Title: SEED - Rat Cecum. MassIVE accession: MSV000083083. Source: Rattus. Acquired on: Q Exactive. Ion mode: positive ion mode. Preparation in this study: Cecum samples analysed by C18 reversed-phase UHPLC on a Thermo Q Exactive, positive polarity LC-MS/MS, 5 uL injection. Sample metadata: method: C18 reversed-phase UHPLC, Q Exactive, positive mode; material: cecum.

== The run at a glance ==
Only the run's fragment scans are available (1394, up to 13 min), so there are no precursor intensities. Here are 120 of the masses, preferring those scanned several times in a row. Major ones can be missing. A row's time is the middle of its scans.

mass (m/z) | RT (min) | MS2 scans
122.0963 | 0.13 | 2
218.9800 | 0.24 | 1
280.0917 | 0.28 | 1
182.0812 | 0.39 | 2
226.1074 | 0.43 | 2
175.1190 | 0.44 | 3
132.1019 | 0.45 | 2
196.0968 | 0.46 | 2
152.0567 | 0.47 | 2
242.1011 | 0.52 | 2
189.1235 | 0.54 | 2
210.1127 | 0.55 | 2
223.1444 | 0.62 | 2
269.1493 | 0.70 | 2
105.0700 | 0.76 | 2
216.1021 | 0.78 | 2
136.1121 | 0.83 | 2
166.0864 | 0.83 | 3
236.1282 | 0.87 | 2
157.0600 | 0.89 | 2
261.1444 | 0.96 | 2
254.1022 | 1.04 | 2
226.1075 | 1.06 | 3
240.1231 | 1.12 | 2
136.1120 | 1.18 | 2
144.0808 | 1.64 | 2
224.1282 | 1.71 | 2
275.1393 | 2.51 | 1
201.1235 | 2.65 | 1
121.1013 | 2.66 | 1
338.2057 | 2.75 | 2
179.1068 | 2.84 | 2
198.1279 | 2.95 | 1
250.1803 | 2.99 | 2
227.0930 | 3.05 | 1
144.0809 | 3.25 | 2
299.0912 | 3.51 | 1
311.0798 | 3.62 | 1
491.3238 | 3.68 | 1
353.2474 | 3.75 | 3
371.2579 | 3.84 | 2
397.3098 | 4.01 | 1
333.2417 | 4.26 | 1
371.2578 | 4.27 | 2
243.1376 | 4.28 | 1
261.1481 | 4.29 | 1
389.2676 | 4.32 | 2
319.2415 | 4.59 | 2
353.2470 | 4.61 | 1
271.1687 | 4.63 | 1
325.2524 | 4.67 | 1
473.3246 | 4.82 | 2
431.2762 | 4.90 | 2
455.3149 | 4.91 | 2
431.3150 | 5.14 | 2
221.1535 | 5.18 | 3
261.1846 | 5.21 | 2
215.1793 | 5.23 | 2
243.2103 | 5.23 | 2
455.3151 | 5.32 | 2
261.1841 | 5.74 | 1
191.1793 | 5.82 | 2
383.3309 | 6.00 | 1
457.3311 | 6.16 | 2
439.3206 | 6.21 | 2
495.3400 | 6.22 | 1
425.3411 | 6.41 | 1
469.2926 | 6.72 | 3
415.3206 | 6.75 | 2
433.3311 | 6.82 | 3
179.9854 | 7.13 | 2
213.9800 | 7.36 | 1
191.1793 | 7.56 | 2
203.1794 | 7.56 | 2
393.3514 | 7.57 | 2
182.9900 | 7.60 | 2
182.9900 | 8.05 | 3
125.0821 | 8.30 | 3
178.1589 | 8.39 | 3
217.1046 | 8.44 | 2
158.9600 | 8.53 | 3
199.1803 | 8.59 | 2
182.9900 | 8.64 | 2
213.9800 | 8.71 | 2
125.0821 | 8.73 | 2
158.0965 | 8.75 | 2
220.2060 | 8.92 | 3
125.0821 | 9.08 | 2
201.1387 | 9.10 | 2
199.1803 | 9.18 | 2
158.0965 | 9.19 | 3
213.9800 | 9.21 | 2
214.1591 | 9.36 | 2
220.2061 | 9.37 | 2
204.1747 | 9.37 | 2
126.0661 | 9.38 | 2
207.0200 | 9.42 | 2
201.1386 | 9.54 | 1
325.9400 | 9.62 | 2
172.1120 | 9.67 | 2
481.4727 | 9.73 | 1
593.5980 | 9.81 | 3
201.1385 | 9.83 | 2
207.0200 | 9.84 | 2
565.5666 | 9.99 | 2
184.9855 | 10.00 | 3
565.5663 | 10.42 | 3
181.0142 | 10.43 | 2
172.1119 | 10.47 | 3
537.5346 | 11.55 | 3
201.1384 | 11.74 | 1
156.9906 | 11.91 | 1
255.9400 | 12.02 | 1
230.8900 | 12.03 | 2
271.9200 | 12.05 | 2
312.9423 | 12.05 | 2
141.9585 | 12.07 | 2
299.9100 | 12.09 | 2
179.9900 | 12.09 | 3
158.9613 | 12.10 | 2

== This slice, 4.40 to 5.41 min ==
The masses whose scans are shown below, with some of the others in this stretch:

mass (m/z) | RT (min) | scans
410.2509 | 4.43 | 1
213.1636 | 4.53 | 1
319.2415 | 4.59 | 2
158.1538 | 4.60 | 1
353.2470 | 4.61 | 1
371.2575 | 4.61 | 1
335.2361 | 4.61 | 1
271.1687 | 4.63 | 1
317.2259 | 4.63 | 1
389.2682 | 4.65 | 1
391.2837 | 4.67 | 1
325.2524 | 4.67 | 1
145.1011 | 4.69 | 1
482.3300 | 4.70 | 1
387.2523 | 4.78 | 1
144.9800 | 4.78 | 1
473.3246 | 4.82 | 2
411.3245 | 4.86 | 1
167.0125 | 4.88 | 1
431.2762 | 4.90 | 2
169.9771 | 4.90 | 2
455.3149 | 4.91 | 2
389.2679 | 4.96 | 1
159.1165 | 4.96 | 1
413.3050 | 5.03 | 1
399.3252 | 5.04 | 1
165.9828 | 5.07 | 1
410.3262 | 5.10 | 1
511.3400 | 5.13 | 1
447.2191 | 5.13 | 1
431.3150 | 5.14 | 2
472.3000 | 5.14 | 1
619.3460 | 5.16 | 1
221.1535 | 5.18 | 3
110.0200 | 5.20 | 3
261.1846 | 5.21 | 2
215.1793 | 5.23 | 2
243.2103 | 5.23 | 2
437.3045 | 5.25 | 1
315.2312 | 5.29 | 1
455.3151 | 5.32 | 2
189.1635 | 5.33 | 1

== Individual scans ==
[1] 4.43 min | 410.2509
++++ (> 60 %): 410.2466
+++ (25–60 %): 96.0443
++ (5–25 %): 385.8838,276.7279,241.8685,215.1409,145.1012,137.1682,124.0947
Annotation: Fragments with one fitting formula: 145.1012 C11H13+, 96.0443 C5H6NO+.

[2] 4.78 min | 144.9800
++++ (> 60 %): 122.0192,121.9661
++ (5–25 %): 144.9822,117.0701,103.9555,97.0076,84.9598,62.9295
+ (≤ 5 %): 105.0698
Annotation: Reads as inorganic or metal-containing ion. (p = 0.80)

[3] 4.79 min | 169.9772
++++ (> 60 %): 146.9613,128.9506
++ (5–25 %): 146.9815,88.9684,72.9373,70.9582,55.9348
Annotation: Reads as inorganic or metal-containing ion. (p = 0.80)

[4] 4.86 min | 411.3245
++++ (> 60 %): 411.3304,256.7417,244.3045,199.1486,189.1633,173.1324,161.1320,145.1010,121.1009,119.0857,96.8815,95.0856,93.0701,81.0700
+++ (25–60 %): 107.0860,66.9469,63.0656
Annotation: The ion is C28H43O2+. A better scan would help confirm this. (p = 0.90).
Peaks:
- m/z 81.0700 C6H9+
- m/z 93.0701 C7H9+
- m/z 95.0856 C7H11+
- m/z 107.0860 C8H11+
- m/z 119.0857 C9H11+
- m/z 121.1009 C9H13+
- m/z 145.1010 C11H13+
- m/z 161.1320 C12H17+
- m/z 173.1324 C13H17+
- m/z 189.1633 C14H21+
- m/z 199.1486 C15H19+
- m/z 411.3304 C28H43O2+ precursor

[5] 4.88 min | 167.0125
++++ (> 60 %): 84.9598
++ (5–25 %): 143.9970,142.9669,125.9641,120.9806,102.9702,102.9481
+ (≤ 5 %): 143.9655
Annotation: Reads as inorganic or metal-containing ion. (p = 0.80)

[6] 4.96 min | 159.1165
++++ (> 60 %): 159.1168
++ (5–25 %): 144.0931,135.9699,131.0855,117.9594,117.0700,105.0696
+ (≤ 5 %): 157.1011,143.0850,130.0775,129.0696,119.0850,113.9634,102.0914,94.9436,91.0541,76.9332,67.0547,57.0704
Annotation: C12H15+; most likely C12H16O as [M+H-H2O]+. No structure assigned. A better scan would help confirm this. (p = 0.72).
Structure candidates for C12H16O [M+H-H2O]+, most likely first:
- 1,6-dimethyl-3,4-dihydro-2H-naphthalen-1-ol, Cc1ccc2c(c1)CCCC2(C)O: 0.08
- 4,6-dimethyl-1,2,3,4-tetrahydronaphthalen-1-ol, Cc1ccc2c(c1)C(C)CCC2O: 0.08
- 2,2,4-trimethyl-1,3-dihydroinden-1-ol, Cc1cccc2c1CC(C)(C)C2O: 0.04
- 2,2,6-trimethyl-1,3-dihydroinden-1-ol, Cc1ccc2c(c1)C(O)C(C)(C)C2: 0.03
- something else: 0.77
Peaks:
- m/z 57.0704 C4H9+ (C8H6 lost)
- m/z 67.0547 C5H7+ (C7H8 lost)
- m/z 91.0541 C7H7+ (C5H8 lost)
- m/z 105.0696 C8H9+ (C4H6 lost)
- m/z 117.0700 C9H9+ (C3H6 lost)
- m/z 119.0850 C9H11+ (C3H4 lost)
- m/z 129.0696 C10H9+ (C2H6 lost)
- m/z 131.0855 C10H11+ (C2H4 lost)
- m/z 143.0850 C11H11+ (CH4 lost)
- m/z 144.0931 C11H12+•
- m/z 159.1168 C12H15+ precursor

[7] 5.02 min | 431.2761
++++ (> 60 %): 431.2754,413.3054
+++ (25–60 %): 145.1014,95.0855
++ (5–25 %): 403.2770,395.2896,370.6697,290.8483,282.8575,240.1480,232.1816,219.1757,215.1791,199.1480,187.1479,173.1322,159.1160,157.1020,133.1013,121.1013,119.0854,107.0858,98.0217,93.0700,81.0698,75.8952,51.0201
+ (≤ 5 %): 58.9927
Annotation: The ion is C24H40NaO5+. A better scan would help confirm this.

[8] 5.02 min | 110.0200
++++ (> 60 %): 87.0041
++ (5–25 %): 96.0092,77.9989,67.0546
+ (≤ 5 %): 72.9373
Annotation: Reads as inorganic or metal-containing ion. A better scan would help confirm this. (p = 0.90)

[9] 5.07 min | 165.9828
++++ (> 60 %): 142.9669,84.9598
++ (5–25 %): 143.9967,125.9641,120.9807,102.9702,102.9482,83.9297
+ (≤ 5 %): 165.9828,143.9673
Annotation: Reads as inorganic or metal-containing ion. (p = 0.80)

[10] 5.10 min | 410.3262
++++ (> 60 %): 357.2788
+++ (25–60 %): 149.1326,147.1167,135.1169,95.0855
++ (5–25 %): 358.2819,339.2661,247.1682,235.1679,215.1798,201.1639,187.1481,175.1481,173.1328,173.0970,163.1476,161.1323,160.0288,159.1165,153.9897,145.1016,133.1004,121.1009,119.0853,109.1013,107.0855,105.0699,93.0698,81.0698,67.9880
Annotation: C24H44NO4+; most likely C24H40O4 as [M+NH4]+. No structure assigned. (p = 0.95). Likely class: Steroids and steroid derivatives.
Structure candidates for C24H40O4 [M+NH4]+, most likely first:
- Deoxycholic acid, CC(CCC(=O)O)C1CCC2C3CCC4CC(O)CCC4(C)C3CC(O)C12C: 0.26
- Hyodeoxycholic acid, CC(CCC(=O)O)C1CCC2C3CC(O)C4CC(O)CCC4(C)C3CCC12C: 0.09
- CC(CCC(=O)O)C1CCC2C3CCC4CC(O)CCC4(C)C3C(O)CC12C: 0.05
- Avideoxycholic acid, CC(CCC(=O)O)C1C(O)CC2C3CCC4CC(O)CCC4(C)C3CCC21C: 0.04
- 1beta,3alpha-Dihydroxy-5beta-cholan-24-oic Acid, CC(CCC(=O)O)C1CCC2C3CCC4CC(O)CC(O)C4(C)C3CCC12C: 0.03
- something else: 0.53
Peaks:
- m/z 81.0698 C6H9+
- m/z 93.0698 C7H9+
- m/z 95.0855 C7H11+
- m/z 105.0699 C8H9+
- m/z 107.0855 C8H11+
- m/z 109.1013 C8H13+
- m/z 119.0853 C9H11+
- m/z 121.1009 C9H13+
- m/z 133.1004 C10H13+
- m/z 135.1169 C10H15+
- m/z 145.1016 C11H13+
- m/z 147.1167 C11H15+
- m/z 149.1326 C11H17+
- m/z 159.1165 C12H15+
- m/z 161.1323 C12H17+
- m/z 163.1476 C12H19+
- m/z 173.0970 C12H13O+
- m/z 173.1328 C13H17+
- m/z 175.1481 C13H19+
- m/z 187.1481 C14H19+
- m/z 201.1639 C15H21+
- m/z 215.1798 C16H23+
- m/z 357.2788 C24H37O2+ (2 H2O + NH3 lost)

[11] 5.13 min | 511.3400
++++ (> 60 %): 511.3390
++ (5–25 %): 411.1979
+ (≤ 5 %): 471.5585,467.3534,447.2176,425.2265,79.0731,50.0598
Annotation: Tentative composition C30H48NaO5+. A better scan would help confirm this.

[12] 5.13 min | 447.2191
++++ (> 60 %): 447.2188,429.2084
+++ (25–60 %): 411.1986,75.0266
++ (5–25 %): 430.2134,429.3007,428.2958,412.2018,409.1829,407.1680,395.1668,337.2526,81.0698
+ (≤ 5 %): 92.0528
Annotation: Precursor loses H2O to 429.2084, 2 H2O to 411.1986. Fragments with one fitting formula: 81.0698 C6H9+. Candidate ion formulas, none certain: C25H35O5S+, score 0.34.

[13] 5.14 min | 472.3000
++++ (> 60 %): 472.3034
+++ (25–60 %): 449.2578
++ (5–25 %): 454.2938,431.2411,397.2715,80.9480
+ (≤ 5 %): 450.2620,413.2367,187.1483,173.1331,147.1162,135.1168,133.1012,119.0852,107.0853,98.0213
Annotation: Fragments with one fitting formula: 173.1331 C13H17+, 135.1168 C10H15+.

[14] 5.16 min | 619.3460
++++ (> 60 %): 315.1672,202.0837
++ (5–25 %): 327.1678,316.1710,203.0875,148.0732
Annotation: Likely Stercobilinogen, CCC1C(=O)NC(Cc2[nH]c(Cc3[nH]c(CC4NC(=O)C(C)C4CC)c(C)c3CCC(=O)O)c(CCC(=O)O)c2C)C1C (C33H48N4O6, [M+Na]+). (p = 0.77).
Structure candidates for C33H48N4O6 [M+Na]+, most likely first:
- Stercobilinogen, CCC1C(=O)NC(Cc2[nH]c(Cc3[nH]c(CC4NC(=O)C(C)C4CC)c(C)c3CCC(=O)O)c(CCC(=O)O)c2C)C1C: 0.77
- something else: 0.23
Peaks:
- m/z 148.0732 C7H11NNaO+
- m/z 202.0837 C10H13NNaO2+
- m/z 327.1678 C17H24N2NaO3+

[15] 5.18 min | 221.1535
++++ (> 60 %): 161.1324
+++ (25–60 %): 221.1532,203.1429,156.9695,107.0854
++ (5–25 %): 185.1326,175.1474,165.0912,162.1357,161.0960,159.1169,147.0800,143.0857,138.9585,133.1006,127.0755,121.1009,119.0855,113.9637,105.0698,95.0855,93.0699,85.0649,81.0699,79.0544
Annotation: C14H21O2+; most likely C14H20O2 as [M+H]+. No structure assigned. (p = 0.89).
Structure candidates for C14H20O2 [M+H]+, most likely first:
- C=C1CCCC2(C)CC3OC(=O)CC3CC12: 0.10
- something else: 0.90
Peaks:
- m/z 79.0544 C6H7+ (C8H14O2 lost)
- m/z 81.0699 C6H9+ (C8H12O2 lost)
- m/z 85.0649 C5H9O+ (C9H12O lost)
- m/z 93.0699 C7H9+ (C7H12O2 lost)
- m/z 95.0855 C7H11+ (C7H10O2 lost)
- m/z 105.0698 C8H9+ (C6H12O2 lost)
- m/z 107.0854 C8H11+ (C6H10O2 lost)
- m/z 119.0855 C9H11+ (C5H10O2 lost)
- m/z 121.1009 C9H13+ (C5H8O2 lost)
- m/z 127.0755 C7H11O2+ (C7H10 lost)
- m/z 133.1006 C10H13+ (C4H8O2 lost)
- m/z 143.0857 C11H11+
- m/z 147.0800 C10H11O+ (C4H10O lost)
- m/z 159.1169 C12H15+ (C2H6O2 lost)
- m/z 161.0960 C11H13O+ (C3H8O lost)
- m/z 161.1324 C12H17+ (C2H4O2 lost)
- m/z 165.0912 C10H13O2+ (C4H8 lost)
- m/z 175.1474 C13H19+ (CH2O2 lost)
- m/z 185.1326 C14H17+ (2 H2O lost)
- m/z 203.1429 C14H19O+ (H2O lost)
- m/z 221.1532 C14H21O2+ precursor

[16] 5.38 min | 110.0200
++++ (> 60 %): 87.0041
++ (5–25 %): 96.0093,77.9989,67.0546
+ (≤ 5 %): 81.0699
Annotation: Reads as inorganic or metal-containing ion. A better scan would help confirm this. (p = 0.90)

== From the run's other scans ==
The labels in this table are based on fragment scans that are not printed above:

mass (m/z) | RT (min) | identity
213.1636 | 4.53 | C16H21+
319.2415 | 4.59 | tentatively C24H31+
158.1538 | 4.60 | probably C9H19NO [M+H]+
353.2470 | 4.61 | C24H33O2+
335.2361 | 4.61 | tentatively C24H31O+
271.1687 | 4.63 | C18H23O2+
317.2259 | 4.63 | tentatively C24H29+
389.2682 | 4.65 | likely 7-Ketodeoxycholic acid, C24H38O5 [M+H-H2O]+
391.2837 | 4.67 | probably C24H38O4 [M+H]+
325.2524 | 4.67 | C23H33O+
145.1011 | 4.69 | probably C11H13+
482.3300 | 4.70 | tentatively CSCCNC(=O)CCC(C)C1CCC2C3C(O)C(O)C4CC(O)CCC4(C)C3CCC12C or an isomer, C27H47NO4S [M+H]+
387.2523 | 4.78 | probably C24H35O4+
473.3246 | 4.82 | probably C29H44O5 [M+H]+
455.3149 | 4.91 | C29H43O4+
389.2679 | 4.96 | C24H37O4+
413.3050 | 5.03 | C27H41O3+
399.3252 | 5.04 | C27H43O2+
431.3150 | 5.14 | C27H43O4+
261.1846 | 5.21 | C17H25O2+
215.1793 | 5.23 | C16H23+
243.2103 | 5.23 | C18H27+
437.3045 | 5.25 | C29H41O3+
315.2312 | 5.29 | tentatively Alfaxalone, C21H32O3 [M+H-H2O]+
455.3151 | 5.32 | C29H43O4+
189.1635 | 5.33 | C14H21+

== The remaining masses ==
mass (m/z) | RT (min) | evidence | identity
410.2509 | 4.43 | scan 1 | no label
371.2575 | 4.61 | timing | probably [M+H-2H2O]+ of the molecule that gives 389.2682 (likely 7-Ketodeoxycholic acid)
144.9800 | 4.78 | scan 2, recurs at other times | probably an inorganic or metal-containing ion (perhaps background, or a peak's tail)
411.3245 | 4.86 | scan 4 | probably C28H43O2+
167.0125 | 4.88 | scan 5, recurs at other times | probably an inorganic or metal-containing ion (perhaps background, or a peak's tail)
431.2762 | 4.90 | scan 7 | probably C24H40NaO5+
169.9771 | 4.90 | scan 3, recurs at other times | probably an inorganic or metal-containing ion (perhaps background, or a peak's tail)
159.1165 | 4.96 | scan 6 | probably C12H16O [M+H-H2O]+
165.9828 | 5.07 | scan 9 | probably an inorganic or metal-containing ion
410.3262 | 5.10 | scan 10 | probably C24H40O4 [M+NH4]+
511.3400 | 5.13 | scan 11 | tentatively C30H48NaO5+
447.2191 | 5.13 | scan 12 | no label
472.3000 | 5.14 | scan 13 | no label
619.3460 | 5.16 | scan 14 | likely Stercobilinogen, C33H48N4O6 [M+Na]+
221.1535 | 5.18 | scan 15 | probably C14H20O2 [M+H]+
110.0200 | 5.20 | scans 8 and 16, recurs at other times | probably an inorganic or metal-containing ion (perhaps background, or a peak's tail)

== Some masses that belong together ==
- At 4.65 min, 2 masses probably come from one molecule, likely 7-Ketodeoxycholic acid (C24H38O5): 389.2682 [M+H-H2O]+ and 371.2575 [M+H-2H2O]+.